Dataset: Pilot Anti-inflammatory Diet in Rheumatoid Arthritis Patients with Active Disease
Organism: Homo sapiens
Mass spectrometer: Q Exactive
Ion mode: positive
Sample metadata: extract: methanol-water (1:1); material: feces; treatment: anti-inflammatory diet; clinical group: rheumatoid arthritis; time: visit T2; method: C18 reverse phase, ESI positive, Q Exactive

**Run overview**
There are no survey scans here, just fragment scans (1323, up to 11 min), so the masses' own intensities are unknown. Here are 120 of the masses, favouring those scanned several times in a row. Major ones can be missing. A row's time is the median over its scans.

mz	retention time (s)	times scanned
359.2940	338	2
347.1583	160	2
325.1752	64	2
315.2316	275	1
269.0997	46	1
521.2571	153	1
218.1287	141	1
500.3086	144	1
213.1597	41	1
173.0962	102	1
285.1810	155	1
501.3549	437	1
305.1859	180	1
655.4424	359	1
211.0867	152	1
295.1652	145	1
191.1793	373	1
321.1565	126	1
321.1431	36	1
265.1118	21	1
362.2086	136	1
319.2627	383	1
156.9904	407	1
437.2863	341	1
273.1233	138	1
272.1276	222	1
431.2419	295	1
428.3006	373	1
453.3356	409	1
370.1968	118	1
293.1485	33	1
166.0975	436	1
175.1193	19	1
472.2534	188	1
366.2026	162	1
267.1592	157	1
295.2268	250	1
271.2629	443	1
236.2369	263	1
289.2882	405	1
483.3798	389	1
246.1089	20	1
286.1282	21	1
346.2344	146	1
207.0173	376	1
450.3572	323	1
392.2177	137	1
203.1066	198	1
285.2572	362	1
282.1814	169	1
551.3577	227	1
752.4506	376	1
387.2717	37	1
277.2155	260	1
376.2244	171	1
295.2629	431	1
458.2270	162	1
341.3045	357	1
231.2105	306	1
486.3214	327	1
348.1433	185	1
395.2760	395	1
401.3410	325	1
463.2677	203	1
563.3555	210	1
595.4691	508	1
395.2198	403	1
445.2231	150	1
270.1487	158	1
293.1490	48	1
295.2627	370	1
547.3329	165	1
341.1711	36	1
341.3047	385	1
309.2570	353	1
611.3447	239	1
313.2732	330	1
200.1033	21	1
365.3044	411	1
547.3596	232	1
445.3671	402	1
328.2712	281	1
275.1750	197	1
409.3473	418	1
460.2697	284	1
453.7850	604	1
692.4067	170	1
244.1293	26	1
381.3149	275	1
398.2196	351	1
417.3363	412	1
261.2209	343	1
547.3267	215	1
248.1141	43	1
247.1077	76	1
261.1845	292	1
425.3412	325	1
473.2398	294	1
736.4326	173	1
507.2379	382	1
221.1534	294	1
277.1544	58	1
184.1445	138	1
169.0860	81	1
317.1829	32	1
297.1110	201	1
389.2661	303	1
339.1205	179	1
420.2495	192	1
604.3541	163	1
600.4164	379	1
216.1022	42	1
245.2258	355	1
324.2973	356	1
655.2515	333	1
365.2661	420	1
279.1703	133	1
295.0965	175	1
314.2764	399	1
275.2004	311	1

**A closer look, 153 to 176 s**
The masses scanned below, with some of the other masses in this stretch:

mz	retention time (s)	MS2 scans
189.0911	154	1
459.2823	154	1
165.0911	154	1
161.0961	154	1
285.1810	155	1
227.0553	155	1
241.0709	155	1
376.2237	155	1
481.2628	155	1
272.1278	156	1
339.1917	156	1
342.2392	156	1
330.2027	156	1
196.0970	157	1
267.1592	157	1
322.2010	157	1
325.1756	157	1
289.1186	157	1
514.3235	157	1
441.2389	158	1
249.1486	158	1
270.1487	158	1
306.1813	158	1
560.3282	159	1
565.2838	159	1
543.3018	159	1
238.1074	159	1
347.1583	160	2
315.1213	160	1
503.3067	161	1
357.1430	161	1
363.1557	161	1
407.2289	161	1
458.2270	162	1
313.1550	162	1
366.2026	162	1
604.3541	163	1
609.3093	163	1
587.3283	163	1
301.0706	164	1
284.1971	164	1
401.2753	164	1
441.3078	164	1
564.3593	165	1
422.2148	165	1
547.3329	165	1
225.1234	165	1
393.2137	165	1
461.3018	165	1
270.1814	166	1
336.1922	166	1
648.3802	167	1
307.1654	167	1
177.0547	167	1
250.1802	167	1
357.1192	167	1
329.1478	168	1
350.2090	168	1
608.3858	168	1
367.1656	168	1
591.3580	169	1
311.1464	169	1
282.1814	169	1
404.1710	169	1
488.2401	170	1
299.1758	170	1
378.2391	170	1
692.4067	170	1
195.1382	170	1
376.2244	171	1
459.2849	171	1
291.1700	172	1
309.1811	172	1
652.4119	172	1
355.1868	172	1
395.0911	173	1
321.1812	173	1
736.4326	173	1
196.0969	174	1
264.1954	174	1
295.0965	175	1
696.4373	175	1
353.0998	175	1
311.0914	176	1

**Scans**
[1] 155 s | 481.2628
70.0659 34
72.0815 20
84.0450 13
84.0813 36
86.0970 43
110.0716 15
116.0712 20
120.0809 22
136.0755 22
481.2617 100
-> Small ions: 120.0809 C8H10N+, 116.0712 C5H10NO2+, 110.0716 C5H8N3+, 86.0970 C5H12N+, 84.0813 C5H10N+, 84.0450 C4H6NO+, 72.0815 C4H10N+, 70.0659 C4H8N+. Often a marker: 120.0809 (phenylalanine immonium), 110.0716 (histidine immonium), 86.0970 (leucine or isoleucine immonium); isomers are possible. Formula candidates: C27H37N4O2S+ 0.18. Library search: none.

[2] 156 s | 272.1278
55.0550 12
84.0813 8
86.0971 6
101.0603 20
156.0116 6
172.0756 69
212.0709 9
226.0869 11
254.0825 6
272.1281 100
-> Ion formula C16H18NO3+; adduct and structure open. Estimated probability 1.00.
Peak assignments: 55.0550 C4H7+; 84.0813 C5H10N+; 86.0971 C5H12N+; 101.0603 C5H9O2+; 172.0756 C11H10NO+; 212.0709 C13H10NO2+ (C3H8O lost); 226.0869 C14H12NO2+ (C2H6O lost); 272.1281 C16H18NO3+ precursor

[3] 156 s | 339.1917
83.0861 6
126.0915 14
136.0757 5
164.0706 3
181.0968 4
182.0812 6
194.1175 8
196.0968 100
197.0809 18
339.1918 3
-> Formula candidates: C17H27N2O5+ 0.50. If right, neutral C17H26N2O5, [M+H]+. Assuming C17H27N2O5+: peaks explained: 197.0809 C10H13O4+, 196.0968 C10H14NO3+, 194.1175 C11H16NO2+, 182.0812 C9H12NO3+, 136.0757 C8H10NO+, 126.0915 C7H12NO+, 83.0861 C6H11+. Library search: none.

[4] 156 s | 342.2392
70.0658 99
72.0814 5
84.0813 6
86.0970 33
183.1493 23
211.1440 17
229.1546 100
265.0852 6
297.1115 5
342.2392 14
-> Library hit: diprotin A; C17H31N3O4; [M+H]+; C1CCN(C(=O)C(N)C(C)CC)C1C(=O)NC(C(=O)O)C(C)CC. Isomers are not excluded.
Peak assignments: 70.0658 C4H8N+; 72.0814 C4H10N+; 84.0813 C5H10N+; 86.0970 C5H12N+; 183.1493 C10H19N2O+; 211.1440 C11H19N2O2+; 229.1546 C11H21N2O3+; 342.2392 C17H32N3O4+ precursor

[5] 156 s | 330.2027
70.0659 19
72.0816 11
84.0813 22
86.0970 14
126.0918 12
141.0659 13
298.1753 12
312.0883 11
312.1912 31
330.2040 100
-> Formula candidates: C15H28N3O5+ 0.77. If right, neutral C15H27N3O5, [M+H]+. Assuming C15H28N3O5+: fragment formulas: 312.1912 C15H26N3O4+, 141.0659 C6H9N2O2+, 126.0918 C7H12NO+, 86.0970 C5H12N+, 84.0813 C5H10N+, 72.0816 C4H10N+, 70.0659 C4H8N+. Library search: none.

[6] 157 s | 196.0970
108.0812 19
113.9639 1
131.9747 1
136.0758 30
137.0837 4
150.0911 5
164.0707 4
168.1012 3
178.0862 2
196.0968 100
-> Ion formula C10H14NO3+; adduct and structure open. Estimated probability 0.98.
Peak assignments: 108.0812 C7H10N+ (C3H4O3 lost); 136.0758 C8H10NO+ (C2H4O2 lost); 137.0837 C8H11NO+•; 150.0911 C9H12NO+ (CH2O2 lost); 164.0707 C9H10NO2+ (CH4O lost); 168.1012 C9H14NO2+ (CO lost); 178.0862 C10H12NO2+ (H2O lost); 196.0968 C10H14NO3+ precursor

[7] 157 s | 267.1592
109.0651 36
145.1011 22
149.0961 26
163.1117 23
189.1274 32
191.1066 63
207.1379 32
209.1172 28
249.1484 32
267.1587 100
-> Ion formula C15H23O4+; adduct and structure open. Estimated probability 1.00.
Peak assignments: 109.0651 C7H9O+; 145.1011 C11H13+; 149.0961 C10H13O+; 163.1117 C11H15O+; 189.1274 C13H17O+ (C2H6O3 lost); 191.1066 C12H15O2+ (C3H8O2 lost); 207.1379 C13H19O2+ (C2H4O2 lost); 209.1172 C12H17O3+ (C3H6O lost); 249.1484 C15H21O3+ (H2O lost); 267.1587 C15H23O4+ precursor

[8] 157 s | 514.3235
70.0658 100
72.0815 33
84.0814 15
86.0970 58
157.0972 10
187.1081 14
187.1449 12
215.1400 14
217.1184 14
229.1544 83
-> C24H44N5O7+; most likely C24H43N5O7 as [M+H]+. No structure assigned. Estimated probability 0.87.
Peak assignments: 70.0658 C4H8N+; 72.0815 C4H10N+; 84.0814 C5H10N+; 86.0970 C5H12N+; 157.0972 C7H13N2O2+; 187.1081 C8H15N2O3+; 187.1449 C9H19N2O2+; 215.1400 C10H19N2O3+; 217.1184 C9H17N2O4+; 229.1544 C11H21N2O3+

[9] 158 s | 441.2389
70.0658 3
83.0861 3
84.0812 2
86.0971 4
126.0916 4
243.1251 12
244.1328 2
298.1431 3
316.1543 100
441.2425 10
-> Formula candidates: C25H33N2O5+ 0.26. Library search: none.

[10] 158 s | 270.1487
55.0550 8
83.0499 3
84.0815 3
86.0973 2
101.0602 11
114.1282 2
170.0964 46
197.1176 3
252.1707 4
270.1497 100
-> C17H20NO2+; most likely C17H20NO2 as [M]+. No structure assigned. Estimated probability 0.76.
Structure candidates for C17H20NO2 [M]+, most likely first: O=C(O)CCCC[n+]1ccc(Cc2ccccc2)cc1 (in silico) 9%; O=C(O)CCCC[n+]1cccc(Cc2ccccc2)c1 (in silico) 8%; not listed 83%
Peak assignments: 55.0550 C4H7+; 83.0499 C5H7O+; 84.0815 C5H10N+; 86.0973 C5H12N+; 101.0602 C5H9O2+; 170.0964 C12H12N+; 270.1497 C17H20NO2+ precursor

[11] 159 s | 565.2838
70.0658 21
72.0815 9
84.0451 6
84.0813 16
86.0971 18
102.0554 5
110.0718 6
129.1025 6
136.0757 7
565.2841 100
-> Small ions: 136.0757 C8H10NO+, 129.1025 C6H13N2O+, 102.0554 C4H8NO2+, 86.0971 C5H12N+, 84.0813 C5H10N+, 84.0451 C4H6NO+, 72.0815 C4H10N+, 70.0658 C4H8N+. Often a marker: 136.0757 (tyrosine immonium), 86.0971 (leucine or isoleucine immonium), 84.0813 (lysine or pipecolate immonium); isomers are possible. No confident formula. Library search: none.

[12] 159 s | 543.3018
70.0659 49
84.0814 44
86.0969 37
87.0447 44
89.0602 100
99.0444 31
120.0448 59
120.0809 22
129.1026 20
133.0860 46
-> Small ions: 133.0860 C6H13O3+, 129.1026 C6H13N2O+, 120.0809 C8H10N+, 99.0444 C5H7O2+, 89.0602 C4H9O2+, 87.0447 C4H7O2+, 86.0969 C5H12N+, 84.0814 C5H10N+, 70.0659 C4H8N+. Often a marker: 133.0860 (polyethylene glycol unit), 120.0809 (phenylalanine immonium), 89.0602 (polyethylene glycol unit); isomers are possible. No confident formula. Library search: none.

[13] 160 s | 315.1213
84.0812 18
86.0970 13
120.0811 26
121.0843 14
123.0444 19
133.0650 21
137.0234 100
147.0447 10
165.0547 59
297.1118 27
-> Precursor loses H2O to 297.1118. Small ions: 123.0444 C7H7O2+, 120.0811 C8H10N+, 86.0970 C5H12N+, 84.0812 C5H10N+. Often a marker: 120.0811 (phenylalanine immonium), 84.0812 (lysine or pipecolate immonium); isomers are possible. Formula candidates: C13H20ClN4O3+ 0.13. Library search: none.

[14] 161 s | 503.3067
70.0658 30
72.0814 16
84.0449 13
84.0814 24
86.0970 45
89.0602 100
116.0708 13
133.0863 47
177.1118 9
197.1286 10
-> Small ions: 133.0863 C6H13O3+, 116.0708 C5H10NO2+, 89.0602 C4H9O2+, 86.0970 C5H12N+, 84.0814 C5H10N+, 84.0449 C4H6NO+, 72.0814 C4H10N+, 70.0658 C4H8N+. Often a marker: 133.0863 (polyethylene glycol unit), 89.0602 (polyethylene glycol unit), 86.0970 (leucine or isoleucine immonium); isomers are possible. Formula candidates: C23H43N4O8+ 0.16. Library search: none.

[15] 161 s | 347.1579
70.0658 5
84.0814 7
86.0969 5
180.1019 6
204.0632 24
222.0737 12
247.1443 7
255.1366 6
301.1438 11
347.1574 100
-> Small ions: 86.0969 C5H12N+, 84.0814 C5H10N+, 70.0658 C4H8N+. Often a marker: 86.0969 (leucine or isoleucine immonium), 84.0814 (lysine or pipecolate immonium), 70.0658 (proline immonium); isomers are possible. No confident formula. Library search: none.

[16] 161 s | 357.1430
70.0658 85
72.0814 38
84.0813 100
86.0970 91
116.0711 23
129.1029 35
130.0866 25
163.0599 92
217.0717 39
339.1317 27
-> Small ions: 130.0866 C6H12NO2+, 129.1029 C6H13N2O+, 116.0711 C5H10NO2+, 86.0970 C5H12N+, 84.0813 C5H10N+, 72.0814 C4H10N+, 70.0658 C4H8N+. Often a marker: 86.0970 (leucine or isoleucine immonium), 84.0813 (lysine or pipecolate immonium), 70.0658 (proline immonium); isomers are possible. Formula candidates: C19H21N2O5+ 0.23. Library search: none.

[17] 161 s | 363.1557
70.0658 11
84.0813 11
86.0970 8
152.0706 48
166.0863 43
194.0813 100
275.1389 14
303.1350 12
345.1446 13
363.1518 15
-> C18H23N2O6+; most likely C18H22N2O6 as [M+H]+. No structure assigned. Estimated probability 0.80.
Peak assignments: 70.0658 C4H8N+; 84.0813 C5H10N+; 86.0970 C5H12N+; 152.0706 C8H10NO2+; 166.0863 C9H12NO2+; 194.0813 C10H12NO3+; 275.1389 C15H19N2O3+ (C3H4O3 lost); 303.1350 C16H19N2O4+ (C2H4O2 lost); 345.1446 C18H21N2O5+ (H2O lost); 363.1518 C18H23N2O6+ precursor

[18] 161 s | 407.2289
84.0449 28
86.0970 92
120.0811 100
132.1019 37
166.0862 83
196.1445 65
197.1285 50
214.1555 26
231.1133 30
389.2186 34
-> Tentatively Gln-Leu-Phe, CC(C)CC(NC(=O)C(N)CCC(N)=O)C(=O)NC(Cc1ccccc1)C(=O)O or a related isomer (C20H30N4O5, [M+H]+). Estimated probability 0.52. Class: Polypeptides.
Structure candidates for C20H30N4O5 [M+H]+, most likely first: Gln-Leu-Phe, CC(C)CC(NC(=O)C(N)CCC(N)=O)C(=O)NC(Cc1ccccc1)C(=O)O 22%; Gln-Ile-Phe, CCC(C)C(NC(=O)C(N)CCC(N)=O)C(=O)NC(Cc1ccccc1)C(=O)O 7%; not listed 71%
Peak assignments: 84.0449 C4H6NO+; 86.0970 C5H12N+; 120.0811 C8H10N+; 132.1019 C6H14NO2+; 166.0862 C9H12NO2+; 196.1445 C10H18N3O+; 197.1285 C10H17N2O2+; 214.1555 C10H20N3O2+; 231.1133 C13H15N2O2+; 389.2186 C20H29N4O4+ (H2O lost)

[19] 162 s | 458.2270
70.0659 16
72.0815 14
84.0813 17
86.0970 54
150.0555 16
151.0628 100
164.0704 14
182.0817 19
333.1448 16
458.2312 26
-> Small ions: 86.0970 C5H12N+, 84.0813 C5H10N+, 72.0815 C4H10N+, 70.0659 C4H8N+. Often a marker: 86.0970 (leucine or isoleucine immonium), 84.0813 (lysine or pipecolate immonium), 70.0659 (proline immonium); isomers are possible. No confident formula. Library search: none.

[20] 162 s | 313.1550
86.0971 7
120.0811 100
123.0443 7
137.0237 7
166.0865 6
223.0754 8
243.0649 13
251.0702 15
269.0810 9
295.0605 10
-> Tentatively Phe-Phe, NC(Cc1ccccc1)C(=O)NC(Cc1ccccc1)C(=O)O or a related isomer (C18H20N2O3, [M+H]+). Estimated probability 0.56.
Peak assignments: 86.0971 C5H12N+; 120.0811 C8H10N+; 123.0443 C7H7O2+; 137.0237 C7H5O3+; 166.0865 C9H12NO2+; 223.0754 C15H11O2+ (C3H10N2O lost)

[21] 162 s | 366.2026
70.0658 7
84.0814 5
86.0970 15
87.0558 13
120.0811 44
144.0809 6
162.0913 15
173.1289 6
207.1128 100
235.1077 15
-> C18H28N3O5+; most likely C18H27N3O5 as [M+H]+. No structure assigned. Estimated probability 0.98.
Structure candidates for C18H27N3O5 [M+H]+, most likely first: Ser-Phe-Leu, CC(C)CC(NC(=O)C(Cc1ccccc1)NC(=O)C(N)CO)C(=O)O 20%; Ser-Phe-Ile, CCC(C)C(NC(=O)C(Cc1ccccc1)NC(=O)C(N)CO)C(=O)O 14%; not listed 66%
Peak assignments: 70.0658 C4H8N+; 84.0814 C5H10N+; 86.0970 C5H12N+; 87.0558 C3H7N2O+; 120.0811 C8H10N+; 144.0809 C10H10N+; 162.0913 C10H12NO+; 173.1289 C8H17N2O2+; 207.1128 C11H15N2O2+; 235.1077 C12H15N2O3+

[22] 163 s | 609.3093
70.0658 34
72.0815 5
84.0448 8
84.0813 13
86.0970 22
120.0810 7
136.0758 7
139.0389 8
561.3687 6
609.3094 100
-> Small ions: 136.0758 C8H10NO+, 120.0810 C8H10N+, 86.0970 C5H12N+, 84.0813 C5H10N+, 84.0448 C4H6NO+, 72.0815 C4H10N+, 70.0658 C4H8N+. Often a marker: 136.0758 (tyrosine immonium), 120.0810 (phenylalanine immonium), 86.0970 (leucine or isoleucine immonium); isomers are possible. No confident formula. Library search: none.

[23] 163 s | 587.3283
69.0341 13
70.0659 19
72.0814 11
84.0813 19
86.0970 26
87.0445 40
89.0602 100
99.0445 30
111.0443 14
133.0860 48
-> Small ions: 133.0860 C6H13O3+, 111.0443 C6H7O2+, 99.0445 C5H7O2+, 89.0602 C4H9O2+, 87.0445 C4H7O2+, 86.0970 C5H12N+, 84.0813 C5H10N+, 72.0814 C4H10N+, 70.0659 C4H8N+, 69.0341 C4H5O+. Often a marker: 133.0860 (polyethylene glycol unit), 89.0602 (polyethylene glycol unit), 86.0970 (leucine or isoleucine immonium); isomers are possible. No confident formula. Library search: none.

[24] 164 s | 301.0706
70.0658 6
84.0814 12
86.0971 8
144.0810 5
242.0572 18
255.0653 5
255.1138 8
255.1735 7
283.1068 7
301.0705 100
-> Precursor loses CH2O2 to 255.0653. Small ions: 86.0971 C5H12N+, 84.0814 C5H10N+, 70.0658 C4H8N+. Often a marker: 86.0971 (leucine or isoleucine immonium), 84.0814 (lysine or pipecolate immonium), 70.0658 (proline immonium); isomers are possible. No confident formula. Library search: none.

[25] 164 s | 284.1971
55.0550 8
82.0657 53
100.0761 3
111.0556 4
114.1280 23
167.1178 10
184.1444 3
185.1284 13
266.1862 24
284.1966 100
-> Ion formula probably C14H26N3O3+. Estimated probability 0.66.
Peak assignments: 55.0550 C4H7+; 82.0657 C5H8N+; 100.0761 C5H10NO+; 111.0556 C5H7N2O+; 114.1280 C7H16N+; 167.1178 C9H15N2O+; 184.1444 C9H18N3O+; 185.1284 C9H17N2O2+ (C5H9NO lost); 266.1862 C14H24N3O2+ (H2O lost); 284.1966 C14H26N3O3+ precursor

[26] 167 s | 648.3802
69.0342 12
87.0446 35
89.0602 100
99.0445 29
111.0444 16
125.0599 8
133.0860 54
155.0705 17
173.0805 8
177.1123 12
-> C28H58NO15+; most likely C28H54O15 as [M+NH4]+. No structure assigned. Estimated probability 0.96.
Structure candidates for C28H54O15 [M+NH4]+, most likely first: OCCOCCOCCOCCOCCOCCOC1COC2C(OCCOCCOCCOCCOCCO)COC12 (in silico) 14%; not listed 86%
Peak assignments: 69.0342 C4H5O+; 87.0446 C4H7O2+; 89.0602 C4H9O2+; 99.0445 C5H7O2+; 111.0444 C6H7O2+; 125.0599 C7H9O2+; 133.0860 C6H13O3+; 155.0705 C8H11O3+; 173.0805 C8H13O4+; 177.1123 C8H17O4+

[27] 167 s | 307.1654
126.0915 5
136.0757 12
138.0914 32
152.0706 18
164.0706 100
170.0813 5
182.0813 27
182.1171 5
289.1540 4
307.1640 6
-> Ion formula C16H23N2O4+; adduct and structure open. Estimated probability 0.99.
Peak assignments: 126.0915 C7H12NO+; 136.0757 C8H10NO+; 138.0914 C8H12NO+; 152.0706 C8H10NO2+; 164.0706 C9H10NO2+; 170.0813 C8H12NO3+; 182.0813 C9H12NO3+; 182.1171 C10H16NO2+; 289.1540 C16H21N2O3+ (H2O lost); 307.1640 C16H23N2O4+ precursor

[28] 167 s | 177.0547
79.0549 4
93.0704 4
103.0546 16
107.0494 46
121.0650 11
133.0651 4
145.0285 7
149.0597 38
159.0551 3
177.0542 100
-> Ion formula C10H9O3+; adduct and structure open. Estimated probability 1.00.
Peak assignments: 79.0549 C6H7+ (C4H2O3 lost); 93.0704 C7H9+ (C3O3 lost); 103.0546 C8H7+ (C2H2O3 lost); 107.0494 C7H7O+ (C3H2O2 lost); 121.0650 C8H9O+ (C2O2 lost); 133.0651 C9H9O+ (CO2 lost); 145.0285 C9H5O2+ (CH4O lost); 149.0597 C9H9O2+ (CO lost); 177.0542 C10H9O3+ precursor

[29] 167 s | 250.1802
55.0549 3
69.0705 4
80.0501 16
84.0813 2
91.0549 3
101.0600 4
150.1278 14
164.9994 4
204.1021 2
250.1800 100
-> Ion formula C15H24NO2+; adduct and structure open. Estimated probability 0.90.
Peak assignments: 55.0549 C4H7+; 69.0705 C5H9+; 80.0501 C5H6N+; 84.0813 C5H10N+; 91.0549 C7H7+; 101.0600 C5H9O2+; 150.1278 C10H16N+; 250.1800 C15H24NO2+ precursor

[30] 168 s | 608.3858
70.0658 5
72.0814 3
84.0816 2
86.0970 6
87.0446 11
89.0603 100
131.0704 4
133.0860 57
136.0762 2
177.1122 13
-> Ion formula C26H58NO14+; adduct and structure open. Estimated probability 0.99.
Peak assignments: 87.0446 C4H7O2+; 89.0603 C4H9O2+; 133.0860 C6H13O3+; 177.1122 C8H17O4+

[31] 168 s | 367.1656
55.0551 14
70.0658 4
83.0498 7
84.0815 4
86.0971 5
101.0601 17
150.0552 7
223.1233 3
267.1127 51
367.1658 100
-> Small ions: 101.0601 C5H9O2+, 86.0971 C5H12N+, 84.0815 C5H10N+, 83.0498 C5H7O+, 70.0658 C4H8N+. Formula candidates: C21H23N2O4+ 0.27. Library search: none.

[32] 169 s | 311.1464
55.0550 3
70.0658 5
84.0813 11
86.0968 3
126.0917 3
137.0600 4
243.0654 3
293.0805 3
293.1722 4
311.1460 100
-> Small ions: 126.0917 C7H12NO+, 86.0968 C5H12N+, 84.0813 C5H10N+, 70.0658 C4H8N+, 55.0550 C4H7+. Often a marker: 86.0968 (leucine or isoleucine immonium), 84.0813 (lysine or pipecolate immonium), 70.0658 (proline immonium); isomers are possible. No confident formula. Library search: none.

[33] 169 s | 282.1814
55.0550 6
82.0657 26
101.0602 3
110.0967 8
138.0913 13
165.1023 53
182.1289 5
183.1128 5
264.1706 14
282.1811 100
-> Precursor loses H2O to 264.1706. Formula candidates: C14H24N3O3+ 0.87. If right, neutral C14H23N3O3, [M+H]+. Assuming C14H24N3O3+: fragment formulas: 264.1706 C14H22N3O2+, 183.1128 C9H15N2O2+, 182.1289 C9H16N3O+, 165.1023 C9H13N2O+, 138.0913 C8H12NO+, 110.0967 C7H12N+, 101.0602 C5H9O2+, 82.0657 C5H8N+, 55.0550 C4H7+. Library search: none.

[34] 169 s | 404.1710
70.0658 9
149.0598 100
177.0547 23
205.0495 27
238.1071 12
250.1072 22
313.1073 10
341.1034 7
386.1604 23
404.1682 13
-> Ion formula C21H26NO7+; adduct and structure open. Estimated probability 0.99.
Peak assignments: 70.0658 C4H8N+; 149.0598 C9H9O2+; 177.0547 C10H9O3+; 205.0495 C11H9O4+; 238.1071 C12H16NO4+; 250.1072 C13H16NO4+; 313.1073 C18H17O5+ (C3H9NO2 lost); 341.1034 C19H17O6+; 386.1604 C21H24NO6+ (H2O lost); 404.1682 C21H26NO7+ precursor

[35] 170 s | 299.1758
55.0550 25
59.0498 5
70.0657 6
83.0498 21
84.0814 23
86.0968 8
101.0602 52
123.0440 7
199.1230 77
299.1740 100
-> Small ions: 123.0440 C7H7O2+, 101.0602 C5H9O2+, 86.0968 C5H12N+, 84.0814 C5H10N+, 83.0498 C5H7O+, 70.0657 C4H8N+, 59.0498 C3H7O+. Often a marker: 84.0814 (lysine or pipecolate immonium); isomers are possible. No confident formula. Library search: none.

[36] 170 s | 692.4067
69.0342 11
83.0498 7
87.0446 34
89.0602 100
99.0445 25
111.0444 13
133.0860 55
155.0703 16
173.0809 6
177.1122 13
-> C30H62NO16+; most likely C30H58O16 as [M+NH4]+. No structure assigned. Estimated probability 0.97.
Peak assignments: 69.0342 C4H5O+; 83.0498 C5H7O+; 87.0446 C4H7O2+; 89.0602 C4H9O2+; 99.0445 C5H7O2+; 111.0444 C6H7O2+; 133.0860 C6H13O3+; 155.0703 C8H11O3+; 173.0809 C8H13O4+; 177.1122 C8H17O4+

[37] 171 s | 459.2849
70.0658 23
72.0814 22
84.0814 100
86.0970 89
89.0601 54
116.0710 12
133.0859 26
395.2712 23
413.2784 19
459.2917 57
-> Precursor loses CH2O2 + H2O to 395.2712. Small ions: 133.0859 C6H13O3+, 116.0710 C5H10NO2+, 89.0601 C4H9O2+, 86.0970 C5H12N+, 84.0814 C5H10N+, 72.0814 C4H10N+, 70.0658 C4H8N+. Often a marker: 133.0859 (polyethylene glycol unit), 89.0601 (polyethylene glycol unit), 86.0970 (leucine or isoleucine immonium); isomers are possible. No confident formula. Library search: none.

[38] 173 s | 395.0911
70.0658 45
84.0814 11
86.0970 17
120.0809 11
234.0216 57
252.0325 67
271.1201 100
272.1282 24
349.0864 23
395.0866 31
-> Precursor loses CH2O2 to 349.0864. Formula candidates: C17H19N2O7S+ 0.52. If right, neutral C17H18N2O7S, [M+H]+. Assuming C17H19N2O7S+: peaks explained: 349.0864 C16H17N2O5S+, 272.1282 C16H18NO3+, 252.0325 C11H10NO4S+, 234.0216 C11H8NO3S+, 120.0809 C8H10N+, 86.0970 C5H12N+, 84.0814 C5H10N+, 70.0658 C4H8N+. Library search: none.

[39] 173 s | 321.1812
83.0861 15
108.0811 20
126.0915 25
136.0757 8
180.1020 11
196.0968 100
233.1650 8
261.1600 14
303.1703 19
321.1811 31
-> Ion formula probably C17H25N2O4+. Estimated probability 0.81.
Peak assignments: 83.0861 C6H11+; 108.0811 C7H10N+; 126.0915 C7H12NO+; 136.0757 C8H10NO+; 180.1020 C10H14NO2+; 196.0968 C10H14NO3+; 233.1650 C14H21N2O+ (C3H4O3 lost); 261.1600 C15H21N2O2+ (C2H4O2 lost); 303.1703 C17H23N2O3+ (H2O lost); 321.1811 C17H25N2O4+ precursor

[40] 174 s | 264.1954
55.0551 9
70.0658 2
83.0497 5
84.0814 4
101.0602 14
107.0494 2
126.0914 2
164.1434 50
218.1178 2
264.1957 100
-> Ion formula probably C16H26NO2+. Estimated probability 0.74.
Peak assignments: 55.0551 C4H7+; 83.0497 C5H7O+; 84.0814 C5H10N+; 101.0602 C5H9O2+; 107.0494 C7H7O+; 164.1434 C11H18N+; 264.1957 C16H26NO2+ precursor

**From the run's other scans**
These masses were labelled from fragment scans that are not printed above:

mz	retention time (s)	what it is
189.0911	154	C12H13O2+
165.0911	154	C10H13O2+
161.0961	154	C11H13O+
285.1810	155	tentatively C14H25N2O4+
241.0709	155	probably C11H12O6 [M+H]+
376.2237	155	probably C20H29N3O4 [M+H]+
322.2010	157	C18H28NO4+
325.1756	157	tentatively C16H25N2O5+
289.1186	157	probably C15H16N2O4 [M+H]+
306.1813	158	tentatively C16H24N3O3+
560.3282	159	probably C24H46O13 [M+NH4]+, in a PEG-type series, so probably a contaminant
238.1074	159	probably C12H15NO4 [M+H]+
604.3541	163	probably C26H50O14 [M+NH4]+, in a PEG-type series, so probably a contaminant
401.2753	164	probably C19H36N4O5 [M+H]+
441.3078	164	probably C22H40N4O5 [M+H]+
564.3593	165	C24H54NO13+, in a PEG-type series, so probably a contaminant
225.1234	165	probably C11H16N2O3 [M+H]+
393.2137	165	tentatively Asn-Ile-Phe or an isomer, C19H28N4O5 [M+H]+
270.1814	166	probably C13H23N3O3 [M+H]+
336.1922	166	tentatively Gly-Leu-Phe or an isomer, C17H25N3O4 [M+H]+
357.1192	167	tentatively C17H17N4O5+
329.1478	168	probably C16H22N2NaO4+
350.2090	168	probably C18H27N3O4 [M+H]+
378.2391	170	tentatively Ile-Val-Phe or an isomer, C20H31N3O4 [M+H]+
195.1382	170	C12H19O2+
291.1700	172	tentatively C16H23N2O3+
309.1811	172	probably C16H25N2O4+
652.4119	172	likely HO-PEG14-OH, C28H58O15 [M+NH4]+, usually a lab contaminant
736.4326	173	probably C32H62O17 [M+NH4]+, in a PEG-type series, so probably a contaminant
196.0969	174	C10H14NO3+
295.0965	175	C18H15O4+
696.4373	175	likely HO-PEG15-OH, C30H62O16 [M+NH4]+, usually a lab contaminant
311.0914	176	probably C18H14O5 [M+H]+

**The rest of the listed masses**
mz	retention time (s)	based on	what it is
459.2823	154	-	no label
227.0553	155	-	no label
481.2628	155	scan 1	no label
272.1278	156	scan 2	C16H18NO3+
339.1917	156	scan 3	no label
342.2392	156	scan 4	putatively diprotin A or an isomer, C17H31N3O4 [M+H]+
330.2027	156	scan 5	no label
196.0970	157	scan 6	C10H14NO3+
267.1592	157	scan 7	C15H23O4+
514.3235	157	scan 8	probably C24H43N5O7 [M+H]+
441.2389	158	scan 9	no label
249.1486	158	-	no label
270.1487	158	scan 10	probably C17H20NO2 [M]+
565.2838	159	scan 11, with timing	probably [M+Na]+ of the molecule that gives 560.3282 (C24H46O13), in a PEG-type series, so probably a contaminant
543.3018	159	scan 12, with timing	probably [M+H]+ of the molecule that gives 560.3282 (C24H46O13), in a PEG-type series, so probably a contaminant
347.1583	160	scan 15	no label
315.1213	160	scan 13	no label
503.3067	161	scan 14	no label
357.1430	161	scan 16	no label
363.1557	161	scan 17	probably C18H22N2O6 [M+H]+
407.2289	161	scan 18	tentatively Gln-Leu-Phe or an isomer, C20H30N4O5 [M+H]+
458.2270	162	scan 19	no label
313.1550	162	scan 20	tentatively Phe-Phe or an isomer, C18H20N2O3 [M+H]+
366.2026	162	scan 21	probably C18H27N3O5 [M+H]+
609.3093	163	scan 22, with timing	probably [M+Na]+ of the molecule that gives 604.3541 (C26H50O14), in a PEG-type series, so probably a contaminant
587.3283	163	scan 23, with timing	probably [M+H]+ of the molecule that gives 604.3541 (C26H50O14), in a PEG-type series, so probably a contaminant
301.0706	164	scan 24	no label
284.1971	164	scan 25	tentatively C14H26N3O3+
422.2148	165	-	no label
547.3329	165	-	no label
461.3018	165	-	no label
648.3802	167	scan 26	probably C28H54O15 [M+NH4]+, in a PEG-type series, so probably a contaminant
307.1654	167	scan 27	C16H23N2O4+
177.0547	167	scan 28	C10H9O3+
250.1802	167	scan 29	C15H24NO2+
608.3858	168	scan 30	C26H58NO14+, in a PEG-type series, so probably a contaminant
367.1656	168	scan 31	no label
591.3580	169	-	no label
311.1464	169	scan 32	no label
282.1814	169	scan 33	no label
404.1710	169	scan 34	C21H26NO7+
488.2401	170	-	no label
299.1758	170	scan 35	no label
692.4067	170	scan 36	probably C30H58O16 [M+NH4]+, in a PEG-type series, so probably a contaminant
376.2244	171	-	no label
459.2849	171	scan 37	no label
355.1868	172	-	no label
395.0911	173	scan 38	no label
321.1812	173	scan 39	tentatively C17H25N2O4+
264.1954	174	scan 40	tentatively C16H26NO2+
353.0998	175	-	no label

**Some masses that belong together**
- At 159 s, 3 masses probably come from one molecule, C24H46O13, in a PEG-type series, so probably a contaminant: 560.3282 [M+NH4]+, 543.3018 [M+H]+ and 565.2838 [M+Na]+.
- At 163 s, 3 masses probably come from one molecule, C26H50O14, in a PEG-type series, so probably a contaminant: 604.3541 [M+NH4]+, 587.3283 [M+H]+ and 609.3093 [M+Na]+.